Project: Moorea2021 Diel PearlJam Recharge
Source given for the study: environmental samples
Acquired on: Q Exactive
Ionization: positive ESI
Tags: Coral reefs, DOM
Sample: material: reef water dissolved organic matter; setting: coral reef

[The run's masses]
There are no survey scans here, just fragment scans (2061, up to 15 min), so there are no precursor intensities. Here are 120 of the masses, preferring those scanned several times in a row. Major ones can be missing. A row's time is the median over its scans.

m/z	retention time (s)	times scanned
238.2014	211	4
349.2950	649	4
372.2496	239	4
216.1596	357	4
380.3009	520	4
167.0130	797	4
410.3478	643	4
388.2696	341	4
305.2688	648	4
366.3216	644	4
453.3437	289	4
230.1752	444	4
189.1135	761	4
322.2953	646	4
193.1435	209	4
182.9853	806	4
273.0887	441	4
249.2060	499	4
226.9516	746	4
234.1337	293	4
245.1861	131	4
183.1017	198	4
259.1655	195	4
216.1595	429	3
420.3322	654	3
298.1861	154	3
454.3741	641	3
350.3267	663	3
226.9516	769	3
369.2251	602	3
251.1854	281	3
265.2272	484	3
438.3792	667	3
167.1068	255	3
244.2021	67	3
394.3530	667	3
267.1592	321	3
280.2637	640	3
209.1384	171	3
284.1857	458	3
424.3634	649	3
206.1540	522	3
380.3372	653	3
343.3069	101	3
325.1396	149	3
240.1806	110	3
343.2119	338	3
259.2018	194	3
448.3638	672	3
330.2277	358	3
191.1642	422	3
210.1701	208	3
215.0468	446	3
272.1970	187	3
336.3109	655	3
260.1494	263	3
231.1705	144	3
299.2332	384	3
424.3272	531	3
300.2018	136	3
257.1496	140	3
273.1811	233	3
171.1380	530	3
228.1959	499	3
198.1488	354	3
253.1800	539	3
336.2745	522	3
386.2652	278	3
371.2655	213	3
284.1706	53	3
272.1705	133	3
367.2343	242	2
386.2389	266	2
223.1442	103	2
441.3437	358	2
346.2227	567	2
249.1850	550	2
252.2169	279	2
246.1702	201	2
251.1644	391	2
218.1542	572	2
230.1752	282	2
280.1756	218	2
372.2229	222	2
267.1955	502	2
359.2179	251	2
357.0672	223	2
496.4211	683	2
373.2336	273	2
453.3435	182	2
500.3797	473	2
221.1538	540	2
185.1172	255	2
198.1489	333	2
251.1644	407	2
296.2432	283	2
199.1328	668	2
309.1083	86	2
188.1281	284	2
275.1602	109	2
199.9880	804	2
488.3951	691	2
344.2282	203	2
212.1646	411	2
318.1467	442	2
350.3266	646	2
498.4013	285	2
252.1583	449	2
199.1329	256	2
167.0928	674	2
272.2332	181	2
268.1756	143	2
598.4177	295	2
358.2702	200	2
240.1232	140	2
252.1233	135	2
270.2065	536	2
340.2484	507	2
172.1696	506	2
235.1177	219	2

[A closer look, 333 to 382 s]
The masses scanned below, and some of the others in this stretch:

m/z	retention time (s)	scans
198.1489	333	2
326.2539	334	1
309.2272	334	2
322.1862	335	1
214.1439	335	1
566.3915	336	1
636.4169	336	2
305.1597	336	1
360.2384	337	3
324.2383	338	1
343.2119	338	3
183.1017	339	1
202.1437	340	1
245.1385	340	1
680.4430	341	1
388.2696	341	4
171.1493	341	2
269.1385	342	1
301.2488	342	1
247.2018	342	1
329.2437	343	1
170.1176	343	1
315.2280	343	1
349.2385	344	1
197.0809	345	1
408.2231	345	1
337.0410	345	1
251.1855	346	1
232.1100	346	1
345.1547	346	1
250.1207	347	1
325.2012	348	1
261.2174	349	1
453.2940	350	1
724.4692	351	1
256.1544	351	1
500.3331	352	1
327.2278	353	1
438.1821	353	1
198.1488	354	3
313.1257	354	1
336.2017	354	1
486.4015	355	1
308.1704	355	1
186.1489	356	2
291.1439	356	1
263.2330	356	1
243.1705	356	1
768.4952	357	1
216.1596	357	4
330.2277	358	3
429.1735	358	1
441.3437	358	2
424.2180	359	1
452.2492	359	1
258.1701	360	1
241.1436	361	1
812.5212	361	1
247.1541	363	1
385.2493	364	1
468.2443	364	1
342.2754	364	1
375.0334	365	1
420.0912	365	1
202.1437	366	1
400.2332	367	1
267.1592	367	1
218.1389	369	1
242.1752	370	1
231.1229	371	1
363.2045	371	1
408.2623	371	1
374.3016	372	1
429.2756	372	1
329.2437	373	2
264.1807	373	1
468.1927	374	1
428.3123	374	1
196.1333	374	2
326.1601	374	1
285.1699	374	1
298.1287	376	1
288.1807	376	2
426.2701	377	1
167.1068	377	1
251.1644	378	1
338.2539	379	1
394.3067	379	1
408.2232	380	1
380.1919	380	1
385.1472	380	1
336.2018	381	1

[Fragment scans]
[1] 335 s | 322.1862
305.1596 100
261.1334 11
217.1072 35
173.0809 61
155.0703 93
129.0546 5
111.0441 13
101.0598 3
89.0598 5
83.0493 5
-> [M+NH4]+ of C14H24O7; best candidate, uncertain: 1,4,7,10,13-pentaoxacyclononadecane-14,19-dione, O=C1CCCCC(=O)OCCOCCOCCOCCO1.
Structure candidates for C14H24O7 [M+NH4]+, most likely first: 1,4,7,10,13-pentaoxacyclononadecane-14,19-dione, O=C1CCCCC(=O)OCCOCCOCCOCCO1: 0.53 | none of these: 0.47
Fragment ions: 305.1596 = C14H25O7+ loss of NH3 | 261.1334 = C12H21O6+ loss of C2H7NO | 217.1072 = C10H17O5+ | 173.0809 = C8H13O4+ | 155.0703 = C8H11O3+ | 129.0546 = C6H9O3+ | 111.0441 = C6H7O2+ | 89.0598 = C4H9O2+ | 83.0493 = C5H7O+

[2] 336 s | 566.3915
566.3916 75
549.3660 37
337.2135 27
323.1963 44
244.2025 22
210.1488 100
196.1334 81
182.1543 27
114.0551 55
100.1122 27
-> C29H52N5O6+; most likely C29H51N5O6 as [M+H]+. No structure assigned.
Fragment ions: 566.3916 = C29H52N5O6+ (precursor) | 549.3660 = C29H49N4O6+ loss of NH3 | 337.2135 = C18H29N2O4+ | 323.1963 = C17H27N2O4+ | 244.2025 = C12H26N3O2+ | 210.1488 = C12H20NO2+ | 196.1334 = C11H18NO2+ | 182.1543 = C11H20NO+ | 114.0551 = C5H8NO2+ | 100.1122 = C6H14N+

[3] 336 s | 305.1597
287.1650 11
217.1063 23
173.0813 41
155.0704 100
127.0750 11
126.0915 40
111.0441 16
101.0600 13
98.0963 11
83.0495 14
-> Comes out with scan 1, and together they fit one molecule, C14H24O7, as [M+NH4]+ there and [M+H]+ here. The ion is then C14H25O7+.
Fragment ions: 217.1063 = C10H17O5+ loss of C4H8O2 | 173.0813 = C8H13O4+ | 155.0704 = C8H11O3+ | 127.0750 = C7H11O2+ | 111.0441 = C6H7O2+ | 101.0600 = C5H9O2+ | 83.0495 = C5H7O+

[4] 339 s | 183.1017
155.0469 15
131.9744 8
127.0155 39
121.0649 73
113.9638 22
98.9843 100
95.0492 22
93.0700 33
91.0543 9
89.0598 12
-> C10H15O3+; most likely C10H14O3 as [M+H]+. No structure assigned. Some main peaks are unassigned, so the spectrum may be mixed.

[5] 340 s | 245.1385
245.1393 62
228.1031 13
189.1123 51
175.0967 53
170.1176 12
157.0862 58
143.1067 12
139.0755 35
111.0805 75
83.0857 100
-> C12H21O5+; most likely C12H20O5 as [M+H]+. No structure assigned.
Fragment ions: 245.1393 = C12H21O5+ (precursor) | 189.1123 = C9H17O4+ loss of C3H4O | 175.0967 = C8H15O4+ loss of C4H6O | 157.0862 = C8H13O3+ loss of C4H8O2 | 143.1067 = C8H15O2+ | 139.0755 = C8H11O2+ | 111.0805 = C7H11O+ | 83.0857 = C6H11+

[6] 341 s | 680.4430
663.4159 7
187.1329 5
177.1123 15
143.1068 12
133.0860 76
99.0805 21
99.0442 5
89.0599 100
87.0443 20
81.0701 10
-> Tentatively OCCOCCOCCOCCOCCOCCOCCCCOCCOCCOCCOCCOCCOCCOCCO or a related isomer (C30H62O15, [M+NH4]+). Class: Organooxygen compounds.
Fragment ions: 663.4159 = C30H63O15+ loss of NH3 | 187.1329 = C10H19O3+ | 177.1123 = C8H17O4+ | 143.1068 = C8H15O2+ | 133.0860 = C6H13O3+ | 99.0805 = C6H11O+ | 99.0442 = C5H7O2+ | 89.0599 = C4H9O2+ | 87.0443 = C4H7O2+ | 81.0701 = C6H9+

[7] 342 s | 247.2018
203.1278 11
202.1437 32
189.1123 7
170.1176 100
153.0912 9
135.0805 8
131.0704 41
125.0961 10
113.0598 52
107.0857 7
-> Ion formula probably C12H27N2O3+. Another ion of the same compound would help confirm this.
Fragment ions: 202.1437 = C10H20NO3+ loss of C2H7N | 170.1176 = C9H16NO2+ | 135.0805 = C9H11O+ | 131.0704 = C6H11O3+ | 125.0961 = C8H13O+ | 113.0598 = C6H9O2+ | 107.0857 = C8H11+

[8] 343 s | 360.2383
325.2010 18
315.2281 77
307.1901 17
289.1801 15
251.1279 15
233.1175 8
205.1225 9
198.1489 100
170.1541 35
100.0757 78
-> The ion is C18H34NO6+. This scan alone may not settle the call.
Fragment ions: 325.2010 = C18H29O5+ loss of H2O + NH3 | 307.1901 = C18H27O4+ loss of 2 H2O + NH3 | 289.1801 = C18H25O3+ | 198.1489 = C11H20NO2+ | 170.1541 = C10H20NO+

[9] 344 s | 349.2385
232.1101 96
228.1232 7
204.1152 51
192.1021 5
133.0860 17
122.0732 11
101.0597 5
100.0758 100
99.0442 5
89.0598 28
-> Ion formula probably C21H33O4+. This scan alone may not settle the call.
Fragment ions: 232.1101 = C14H16O3+• | 204.1152 = C13H16O2+• | 122.0732 = C8H10O+• | 101.0597 = C5H9O2+ | 99.0442 = C5H7O2+

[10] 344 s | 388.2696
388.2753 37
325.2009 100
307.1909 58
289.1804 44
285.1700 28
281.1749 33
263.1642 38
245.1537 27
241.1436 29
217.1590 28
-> Ion formula probably C20H38NO6+.
Fragment ions: 325.2009 = C18H29O5+ | 307.1909 = C18H27O4+ | 289.1804 = C18H25O3+ | 285.1700 = C15H25O5+ | 241.1436 = C13H21O4+

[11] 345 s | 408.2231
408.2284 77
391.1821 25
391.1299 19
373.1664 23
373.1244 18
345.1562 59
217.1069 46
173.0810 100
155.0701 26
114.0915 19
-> Fragments with one fitting formula: 173.0810 C8H13O4+, 155.0701 C8H11O3+, 114.0915 C6H12NO+.

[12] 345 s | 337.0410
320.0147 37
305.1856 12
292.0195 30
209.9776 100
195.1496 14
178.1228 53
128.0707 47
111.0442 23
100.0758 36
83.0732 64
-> Neutral losses: NH3 to 320.0147, CH3NO to 292.0195. Fragments with one fitting formula: 128.0707 C6H10NO2+, 111.0442 C6H7O2+, 100.0758 C5H10NO+.

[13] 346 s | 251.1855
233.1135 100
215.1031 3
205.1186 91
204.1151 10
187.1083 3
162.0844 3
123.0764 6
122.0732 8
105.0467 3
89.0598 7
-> The ion is C12H27O5+. This scan alone may not settle the call. Some main peaks are unassigned, so the spectrum may be mixed.

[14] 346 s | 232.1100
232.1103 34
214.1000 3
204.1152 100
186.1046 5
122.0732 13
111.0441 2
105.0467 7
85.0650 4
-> The ion is C11H19ClNO2+.
Fragment ions: 232.1103 = C11H19ClNO2+ (precursor) | 204.1152 = C10H19ClNO+ loss of CO | 186.1046 = C10H17ClN+ loss of CH2O2 | 122.0732 = C5H13ClN+ | 105.0467 = C5H10Cl+

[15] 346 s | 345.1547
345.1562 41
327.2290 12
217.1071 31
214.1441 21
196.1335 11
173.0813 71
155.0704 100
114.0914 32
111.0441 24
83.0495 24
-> Ion formula probably C16H25O8+.
Fragment ions: 345.1562 = C16H25O8+ (precursor) | 217.1071 = C10H17O5+ | 173.0813 = C8H13O4+ | 155.0704 = C8H11O3+ | 111.0441 = C6H7O2+ | 83.0495 = C5H7O+

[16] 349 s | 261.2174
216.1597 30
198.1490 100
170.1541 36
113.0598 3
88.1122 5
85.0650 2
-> The ion is C13H29N2O3+.
Fragment ions: 216.1597 = C11H22NO3+ loss of C2H7N | 198.1490 = C11H20NO2+ | 170.1541 = C10H20NO+ loss of C3H9NO2 | 88.1122 = C5H14N+

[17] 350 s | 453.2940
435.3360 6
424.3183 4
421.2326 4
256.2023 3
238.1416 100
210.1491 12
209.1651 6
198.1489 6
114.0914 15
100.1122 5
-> C22H42N2NaO6+; most likely C11H21NO3 as [2M+Na]+. No structure assigned. Class: Fatty Acyls. Another ion of the same compound would help confirm this.
Fragment ions: 238.1416 = C11H21NNaO3+ | 210.1491 = C12H20NO2+ | 209.1651 = C12H21N2O+ | 198.1489 = C11H20NO2+ | 114.0914 = C6H12NO+ | 100.1122 = C6H14N+

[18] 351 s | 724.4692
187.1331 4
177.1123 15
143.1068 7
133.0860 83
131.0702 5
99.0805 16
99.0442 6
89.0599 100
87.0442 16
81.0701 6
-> Ion formula probably C32H70NO16+.
Structure candidates for C32H66O16 [M+NH4]+, most likely first: OCCOCCOCCOCCOCCOCCOCCOCCCCOCCOCCOCCOCCOCCOCCOCCO (in silico): 0.11 | CCOCCOCCOCCOCCOCCOCCOCCOCCOCCOCCOCCOCCOCCOCCOCCO: 0.04 | none of these: 0.85
Fragment ions: 187.1331 = C10H19O3+ | 177.1123 = C8H17O4+ | 143.1068 = C8H15O2+ | 133.0860 = C6H13O3+ | 131.0702 = C6H11O3+ | 99.0805 = C6H11O+ | 99.0442 = C5H7O2+ | 89.0599 = C4H9O2+ | 87.0442 = C4H7O2+ | 81.0701 = C6H9+

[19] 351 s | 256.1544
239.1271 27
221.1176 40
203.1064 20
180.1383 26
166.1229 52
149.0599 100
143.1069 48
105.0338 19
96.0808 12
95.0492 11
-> The ion is C13H22NO4+. May be an in-source fragment.
Fragment ions: 239.1271 = C13H19O4+ loss of NH3 | 221.1176 = C13H17O3+ loss of H2O + NH3 | 203.1064 = C13H15O2+ loss of 2 H2O + NH3 | 180.1383 = C11H18NO+ loss of C2H4O3 | 166.1229 = C10H16NO+ loss of C3H6O3 | 143.1069 = C8H15O2+ | 105.0338 = C7H5O+ | 95.0492 = C6H7O+

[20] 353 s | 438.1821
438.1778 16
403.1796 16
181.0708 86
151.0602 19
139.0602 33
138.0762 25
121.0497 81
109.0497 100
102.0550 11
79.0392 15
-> Fragments with one fitting formula: 151.0602 C5H11O5+, 121.0497 C4H9O4+, 109.0497 C3H9O4+, 102.0550 C4H8NO2+, 79.0392 C2H7O3+.

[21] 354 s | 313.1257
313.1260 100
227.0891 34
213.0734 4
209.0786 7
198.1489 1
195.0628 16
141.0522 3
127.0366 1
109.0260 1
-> C13H22NaO7+; most likely C13H22O7 as [M+Na]+. No structure assigned.
Structure candidates for C13H22O7 [M+Na]+, most likely first: COC(=O)CC(C)OC(=O)CC(C)OC(=O)CC(C)O: 0.13 | none of these: 0.87
Fragment ions: 313.1260 = C13H22NaO7+ (precursor) | 227.0891 = C9H16NaO5+ loss of C4H6O2 | 213.0734 = C8H14NaO5+ | 209.0786 = C9H14NaO4+ | 195.0628 = C8H12NaO4+ | 141.0522 = C5H10NaO3+

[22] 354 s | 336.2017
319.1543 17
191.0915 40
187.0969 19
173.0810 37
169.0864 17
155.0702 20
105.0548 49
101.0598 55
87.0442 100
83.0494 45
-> Ion formula probably C15H30NO7+.
Fragment ions: 191.0915 = C8H15O5+ | 187.0969 = C9H15O4+ | 173.0810 = C8H13O4+ | 169.0864 = C9H13O3+ | 155.0702 = C8H11O3+ | 105.0548 = C4H9O3+ | 101.0598 = C5H9O2+ | 87.0442 = C4H7O2+ | 83.0494 = C5H7O+

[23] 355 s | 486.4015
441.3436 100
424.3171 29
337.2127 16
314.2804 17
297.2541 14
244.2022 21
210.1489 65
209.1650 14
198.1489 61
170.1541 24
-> Ion formula probably C25H52N5O4+.
Fragment ions: 441.3436 = C23H45N4O4+ loss of C2H7N | 314.2804 = C17H36N3O2+ | 297.2541 = C17H33N2O2+ | 244.2022 = C12H26N3O2+ | 210.1489 = C12H20NO2+ | 209.1650 = C12H21N2O+ | 198.1489 = C11H20NO2+ | 170.1541 = C10H20NO+

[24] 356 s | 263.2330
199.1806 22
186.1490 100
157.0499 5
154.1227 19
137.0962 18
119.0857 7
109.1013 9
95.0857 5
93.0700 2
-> Tentative formulas, best first: C13H31N2O3+ 0.45.

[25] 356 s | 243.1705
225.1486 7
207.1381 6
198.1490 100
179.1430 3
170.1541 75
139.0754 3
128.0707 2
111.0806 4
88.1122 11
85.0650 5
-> C12H23N2O3+; most likely C12H22N2O3 as [M+H]+. No structure assigned.
Fragment ions: 198.1490 = C11H20NO2+ loss of CH3NO | 170.1541 = C10H20NO+ loss of C2H3NO2 | 111.0806 = C7H11O+ | 88.1122 = C5H14N+ | 85.0650 = C5H9O+

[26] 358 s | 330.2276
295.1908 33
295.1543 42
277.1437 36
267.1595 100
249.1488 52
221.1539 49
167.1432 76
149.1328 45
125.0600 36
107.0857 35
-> Neutral losses: H2O + NH3 to 295.1908. Fragments with one fitting formula: 167.1432 C11H19O+, 149.1328 C11H17+, 125.0600 C7H9O2+, 107.0857 C8H11+. Tentative formulas, best first: C17H32NO5+ 0.40.

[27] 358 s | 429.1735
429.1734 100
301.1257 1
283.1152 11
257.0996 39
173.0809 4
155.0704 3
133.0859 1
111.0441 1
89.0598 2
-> Tentatively O=C(O)CCCCC(=O)OCCOCCOCCOC(=O)CCCCC(=O)O or a related isomer (C18H30O10, [M+Na]+). Class: Carboxylic acids and derivatives.
Structure candidates for C18H30O10 [M+Na]+, most likely first: O=C(O)CCCCC(=O)OCCOCCOCCOC(=O)CCCCC(=O)O: 0.38 | none of these: 0.62
Fragment ions: 429.1734 = C18H30NaO10+ (precursor) | 283.1152 = C12H20NaO6+ | 257.0996 = C10H18NaO6+ | 173.0809 = C8H13O4+ | 155.0704 = C8H11O3+ | 89.0598 = C4H9O2+

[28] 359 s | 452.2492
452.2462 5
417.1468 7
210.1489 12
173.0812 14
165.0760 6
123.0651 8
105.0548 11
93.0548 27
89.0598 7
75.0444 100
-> C20H38NO10+; most likely C20H34O10 as [M+NH4]+. No structure assigned. This scan alone may not settle the call.
Fragment ions: 452.2462 = C20H38NO10+ (precursor) | 210.1489 = C12H20NO2+ | 173.0812 = C8H13O4+ | 165.0760 = C6H13O5+ | 123.0651 = C4H11O4+ | 105.0548 = C4H9O3+ | 93.0548 = C3H9O3+ | 89.0598 = C4H9O2+ | 75.0444 = C3H7O2+

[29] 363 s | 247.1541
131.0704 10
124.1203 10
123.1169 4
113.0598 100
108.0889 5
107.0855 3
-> C12H23O5+; most likely C12H22O5 as [M+H]+. No structure assigned.
Fragment ions: 131.0704 = C6H11O3+ | 123.1169 = C9H15+ | 113.0598 = C6H9O2+

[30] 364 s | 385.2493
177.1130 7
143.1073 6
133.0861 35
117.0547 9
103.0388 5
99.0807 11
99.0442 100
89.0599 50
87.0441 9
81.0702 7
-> Fragments with one fitting formula: 133.0861 C6H13O3+, 117.0547 C5H9O3+, 103.0388 C4H7O3+, 99.0807 C6H11O+, 99.0442 C5H7O2+, 89.0599 C4H9O2+, 87.0441 C4H7O2+, 81.0702 C6H9+. Possible markers: 133.0861 (polyethylene glycol unit), 89.0599 (polyethylene glycol unit).

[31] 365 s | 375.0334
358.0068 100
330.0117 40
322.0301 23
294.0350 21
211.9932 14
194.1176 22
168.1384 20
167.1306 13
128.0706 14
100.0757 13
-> Neutral losses: NH3 to 358.0068, CH3NO to 330.0117. Tentative formulas, best first: C15H17Cl2N2O3S+ 0.66. If right, neutral C15H16Cl2N2O3S, [M+H]+. Under C15H17Cl2N2O3S+: peaks explained: 358.0068 C15H14Cl2NO3S+, 330.0117 C14H14Cl2NO2S+, 294.0350 C14H13ClNO2S+, 211.9932 C9H7ClNOS+, 194.1176 C11H16NO2+, 128.0706 C6H10NO2+, 100.0757 C5H10NO+.

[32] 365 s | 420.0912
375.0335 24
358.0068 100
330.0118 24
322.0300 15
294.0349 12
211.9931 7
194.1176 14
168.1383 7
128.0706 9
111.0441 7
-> Neutral losses: C2H7N to 375.0335. Fragments with one fitting formula: 168.1383 C10H18NO+, 128.0706 C6H10NO2+, 111.0441 C6H7O2+. Tentative formulas, best first: C17H24Cl2N3O3S+ 0.09.

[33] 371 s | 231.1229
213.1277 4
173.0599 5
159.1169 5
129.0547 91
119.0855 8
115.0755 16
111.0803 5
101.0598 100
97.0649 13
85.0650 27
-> C11H19O5+; most likely C11H18O5 as [M+H]+. No structure assigned.
Fragment ions: 129.0547 = C6H9O3+ | 119.0855 = C9H11+ | 115.0755 = C6H11O2+ | 111.0803 = C7H11O+ | 101.0598 = C5H9O2+ | 97.0649 = C6H9O+ | 85.0650 = C5H9O+

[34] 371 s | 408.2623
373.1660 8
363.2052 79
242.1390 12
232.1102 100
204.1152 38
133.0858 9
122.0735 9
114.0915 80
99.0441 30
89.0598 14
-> Neutral losses: C2H7N to 363.2052. Fragments with one fitting formula: 133.0858 C6H13O3+, 114.0915 C6H12NO+, 99.0441 C5H7O2+, 89.0598 C4H9O2+.

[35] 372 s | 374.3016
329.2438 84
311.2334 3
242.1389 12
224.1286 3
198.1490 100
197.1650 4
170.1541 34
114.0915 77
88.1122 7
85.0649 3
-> Ion formula probably C19H40N3O4+.
Fragment ions: 329.2438 = C17H33N2O4+ loss of C2H7N | 198.1490 = C11H20NO2+ | 170.1541 = C10H20NO+ | 114.0915 = C6H12NO+ | 88.1122 = C5H14N+

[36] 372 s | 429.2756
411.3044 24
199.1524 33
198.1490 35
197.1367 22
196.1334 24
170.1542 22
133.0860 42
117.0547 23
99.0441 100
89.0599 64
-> Fragments with one fitting formula: 170.1542 C10H20NO+, 133.0860 C6H13O3+, 117.0547 C5H9O3+, 99.0441 C5H7O2+, 89.0599 C4H9O2+. Possible markers: 133.0860 (polyethylene glycol unit), 89.0599 (polyethylene glycol unit).

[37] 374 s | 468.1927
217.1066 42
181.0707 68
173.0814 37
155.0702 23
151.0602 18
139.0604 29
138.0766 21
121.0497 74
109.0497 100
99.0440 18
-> Fragments with one fitting formula: 173.0814 C8H13O4+, 155.0702 C8H11O3+, 151.0602 C5H11O5+, 121.0497 C4H9O4+, 109.0497 C3H9O4+, 99.0440 C5H7O2+.

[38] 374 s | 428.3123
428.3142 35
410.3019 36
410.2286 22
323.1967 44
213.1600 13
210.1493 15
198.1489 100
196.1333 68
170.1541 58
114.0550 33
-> C22H42N3O5+; most likely C22H41N3O5 as [M+H]+. No structure assigned.
Fragment ions: 428.3142 = C22H42N3O5+ (precursor) | 410.3019 = C22H40N3O4+ loss of H2O | 213.1600 = C11H21N2O2+ | 210.1493 = C12H20NO2+ | 198.1489 = C11H20NO2+ | 196.1333 = C11H18NO2+ | 170.1541 = C10H20NO+ | 114.0550 = C5H8NO2+

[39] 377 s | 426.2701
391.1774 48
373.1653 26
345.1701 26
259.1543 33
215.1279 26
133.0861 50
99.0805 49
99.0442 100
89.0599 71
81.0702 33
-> C19H40NO9+; most likely C19H36O9 as [M+NH4]+. No structure assigned.
Fragment ions: 215.1279 = C11H19O4+ | 133.0861 = C6H13O3+ | 99.0805 = C6H11O+ | 99.0442 = C5H7O2+ | 89.0599 = C4H9O2+ | 81.0702 = C6H9+

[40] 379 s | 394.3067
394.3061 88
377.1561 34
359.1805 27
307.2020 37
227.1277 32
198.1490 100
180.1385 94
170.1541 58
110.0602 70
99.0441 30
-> The ion is C22H40N3O3+.
Fragment ions: 394.3061 = C22H40N3O3+ (precursor) | 307.2020 = C17H27N2O3+ loss of C5H13N | 198.1490 = C11H20NO2+ | 180.1385 = C11H18NO+ | 170.1541 = C10H20NO+ | 110.0602 = C6H8NO+ | 99.0441 = C5H7O2+

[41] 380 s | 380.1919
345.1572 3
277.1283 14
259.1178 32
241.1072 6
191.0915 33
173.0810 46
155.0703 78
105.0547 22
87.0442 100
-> [M+NH4]+ of C16H26O9, probably CC(O)CC(=O)OC(C)CC(=O)OC(C)CC(=O)OC(C)CC(=O)O. Class: Carboxylic acids and derivatives.
Structure candidates for C16H26O9 [M+NH4]+, most likely first: CC(O)CC(=O)OC(C)CC(=O)OC(C)CC(=O)OC(C)CC(=O)O: 0.71 | none of these: 0.29
Fragment ions: 277.1283 = C12H21O7+ | 259.1178 = C12H19O6+ | 191.0915 = C8H15O5+ | 173.0810 = C8H13O4+ | 155.0703 = C8H11O3+ | 105.0547 = C4H9O3+ | 87.0442 = C4H7O2+

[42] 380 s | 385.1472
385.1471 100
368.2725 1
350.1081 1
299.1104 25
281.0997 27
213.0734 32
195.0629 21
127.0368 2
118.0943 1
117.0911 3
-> Appears at about the same time as scan 41, and together they fit one molecule, C16H26O9, as [M+NH4]+ there and [M+Na]+ here. [M+Na]+ of C16H26O9, probably CC(O)CC(=O)OC(C)CC(=O)OC(C)CC(=O)OC(C)CC(=O)O.
Structure candidates for C16H26O9 [M+Na]+, most likely first: CC(O)CC(=O)OC(C)CC(=O)OC(C)CC(=O)OC(C)CC(=O)O: 0.78 | none of these: 0.22
Fragment ions: 385.1471 = C16H26NaO9+ (precursor) | 299.1104 = C12H20NaO7+ loss of C4H6O2 | 281.0997 = C12H18NaO6+ | 213.0734 = C8H14NaO5+ | 195.0629 = C8H12NaO4+ | 127.0368 = C4H8NaO3+ | 117.0911 = C6H13O2+

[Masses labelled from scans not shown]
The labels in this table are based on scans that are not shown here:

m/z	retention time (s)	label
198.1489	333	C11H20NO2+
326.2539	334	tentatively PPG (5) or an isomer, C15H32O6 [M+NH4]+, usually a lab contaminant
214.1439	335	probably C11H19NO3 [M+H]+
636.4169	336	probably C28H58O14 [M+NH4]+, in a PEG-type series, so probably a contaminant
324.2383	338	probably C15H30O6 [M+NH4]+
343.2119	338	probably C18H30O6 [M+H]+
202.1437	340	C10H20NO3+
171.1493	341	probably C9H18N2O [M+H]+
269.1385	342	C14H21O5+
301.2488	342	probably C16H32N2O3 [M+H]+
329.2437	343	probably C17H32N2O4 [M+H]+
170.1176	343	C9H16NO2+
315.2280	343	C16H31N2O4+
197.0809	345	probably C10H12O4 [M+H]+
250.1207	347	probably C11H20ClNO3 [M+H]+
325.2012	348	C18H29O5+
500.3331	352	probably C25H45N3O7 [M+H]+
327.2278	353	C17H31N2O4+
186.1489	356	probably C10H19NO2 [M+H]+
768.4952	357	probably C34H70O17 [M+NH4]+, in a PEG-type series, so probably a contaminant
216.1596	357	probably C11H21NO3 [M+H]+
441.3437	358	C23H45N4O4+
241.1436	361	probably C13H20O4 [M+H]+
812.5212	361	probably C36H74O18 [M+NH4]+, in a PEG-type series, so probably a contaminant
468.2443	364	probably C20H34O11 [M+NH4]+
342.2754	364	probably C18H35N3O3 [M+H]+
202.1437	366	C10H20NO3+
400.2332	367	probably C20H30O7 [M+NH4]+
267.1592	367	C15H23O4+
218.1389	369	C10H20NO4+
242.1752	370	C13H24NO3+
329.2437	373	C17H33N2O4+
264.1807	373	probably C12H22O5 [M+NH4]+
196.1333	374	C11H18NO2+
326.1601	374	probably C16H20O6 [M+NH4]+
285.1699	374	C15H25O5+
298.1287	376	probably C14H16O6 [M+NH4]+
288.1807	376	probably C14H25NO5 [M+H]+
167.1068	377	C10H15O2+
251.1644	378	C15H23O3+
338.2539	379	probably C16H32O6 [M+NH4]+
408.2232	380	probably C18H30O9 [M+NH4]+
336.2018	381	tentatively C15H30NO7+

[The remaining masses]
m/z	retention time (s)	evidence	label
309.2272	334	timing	probably [M+H]+ of the molecule that gives 326.2539 (tentatively PPG (5) or an isomer), usually a lab contaminant
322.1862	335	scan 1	tentatively 1,4,7,10,13-pentaoxacyclononadecane-14,19-dione, C14H24O7 [M+NH4]+, usually a lab contaminant
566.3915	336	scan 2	probably C29H51N5O6 [M+H]+
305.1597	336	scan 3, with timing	probably [M+H]+ of the molecule that gives 322.1862 (C14H24O7), usually a lab contaminant
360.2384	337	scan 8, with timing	probably [M+NH4]+ of the molecule that gives 343.2119 (C18H30O6)
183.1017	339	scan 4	probably C10H14O3 [M+H]+ (the spectrum may be mixed)
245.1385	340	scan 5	probably C12H20O5 [M+H]+
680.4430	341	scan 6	tentatively OCCOCCOCCOCCOCCOCCOCCCCOCCOCCOCCOCCOCCOCCOCCO or an isomer, C30H62O15 [M+NH4]+, usually a lab contaminant
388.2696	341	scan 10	tentatively C20H38NO6+
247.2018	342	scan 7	tentatively C12H27N2O3+
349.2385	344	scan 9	tentatively C21H33O4+
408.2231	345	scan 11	no label
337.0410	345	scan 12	no label
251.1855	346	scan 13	probably C12H27O5+ (the spectrum may be mixed)
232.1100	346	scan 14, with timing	probably [M+H-H2O]+ of the molecule that gives 250.1207 (C11H20ClNO3)
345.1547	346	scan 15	tentatively C16H25O8+
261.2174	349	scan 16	C13H29N2O3+
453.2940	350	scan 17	probably C11H21NO3 [2M+Na]+
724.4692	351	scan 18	tentatively C32H70NO16+, in a PEG-type series, so probably a contaminant
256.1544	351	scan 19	C13H22NO4+
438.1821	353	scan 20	no label
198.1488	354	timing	probably [M+H-H2O]+ of the molecule that gives 216.1596 (C11H21NO3)
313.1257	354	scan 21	probably C13H22O7 [M+Na]+
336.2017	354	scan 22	tentatively C15H30NO7+
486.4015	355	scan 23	tentatively C25H52N5O4+
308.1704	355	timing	probably [M+NH4]+ of the molecule that gives 313.1257 (C13H22O7)
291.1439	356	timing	probably [M+H]+ of the molecule that gives 313.1257 (C13H22O7)
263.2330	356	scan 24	no label
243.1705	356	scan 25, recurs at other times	probably C12H22N2O3 [M+H]+ (perhaps background, or a peak's tail)
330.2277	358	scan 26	no label
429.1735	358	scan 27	tentatively O=C(O)CCCCC(=O)OCCOCCOCCOC(=O)CCCCC(=O)O or an isomer, C18H30O10 [M+Na]+, usually a lab contaminant
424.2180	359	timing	probably [M+NH4]+ of the molecule that gives 429.1735 (tentatively O=C(O)CCCCC(=O)OCCOCCOCCOC(=O)CCCCC(=O)O or an isomer), usually a lab contaminant
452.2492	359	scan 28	probably C20H34O10 [M+NH4]+
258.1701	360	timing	probably [M+NH4]+ of the molecule that gives 241.1436 (C13H20O4)
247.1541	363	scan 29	probably C12H22O5 [M+H]+
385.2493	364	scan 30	no label
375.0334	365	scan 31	no label
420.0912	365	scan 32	no label
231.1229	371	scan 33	probably C11H18O5 [M+H]+
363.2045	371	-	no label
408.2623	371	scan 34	no label
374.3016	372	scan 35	tentatively C19H40N3O4+
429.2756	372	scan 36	no label
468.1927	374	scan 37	no label
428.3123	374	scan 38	probably C22H41N3O5 [M+H]+
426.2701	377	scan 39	probably C19H36O9 [M+NH4]+, in a PEG-type series, so probably a contaminant
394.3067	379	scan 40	C22H40N3O3+
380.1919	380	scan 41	likely CC(O)CC(=O)OC(C)CC(=O)OC(C)CC(=O)OC(C)CC(=O)O, C16H26O9 [M+NH4]+
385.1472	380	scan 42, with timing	probably [M+Na]+ of the molecule that gives 380.1919 (C16H26O9)

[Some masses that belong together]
- At 334 s, 2 masses probably come from one molecule, tentatively PPG (5) or an isomer (C15H32O6), usually a lab contaminant: 326.2539 [M+NH4]+ and 309.2272 [M+H]+.
- At 335 s, 2 masses probably come from one molecule, tentatively 1,4,7,10,13-pentaoxacyclononadecane-14,19-dione (C14H24O7), usually a lab contaminant: 322.1862 [M+NH4]+ and 305.1597 [M+H]+.
- At 338 s, 2 masses probably come from one molecule, C18H30O6: 343.2119 [M+H]+ and 360.2384 [M+NH4]+.
- At 347 s, 2 masses probably come from one molecule, C11H20ClNO3: 250.1207 [M+H]+ and 232.1100 [M+H-H2O]+.
- At 354 s, 3 masses probably come from one molecule, C13H22O7: 313.1257 [M+Na]+, 291.1439 [M+H]+ and 308.1704 [M+NH4]+.
- At 357 s, 2 masses probably come from one molecule, C11H21NO3: 216.1596 [M+H]+ and 198.1488 [M+H-H2O]+.
- At 358 s, 2 masses probably come from one molecule, tentatively O=C(O)CCCCC(=O)OCCOCCOCCOC(=O)CCCCC(=O)O or an isomer (C18H30O10), usually a lab contaminant: 429.1735 [M+Na]+ and 424.2180 [M+NH4]+.
- At 361 s, 2 masses probably come from one molecule, C13H20O4: 241.1436 [M+H]+ and 258.1701 [M+NH4]+.
- At 380 s, 2 masses probably come from one molecule, likely CC(O)CC(=O)OC(C)CC(=O)OC(C)CC(=O)OC(C)CC(=O)O (C16H26O9): 380.1919 [M+NH4]+ and 385.1472 [M+Na]+.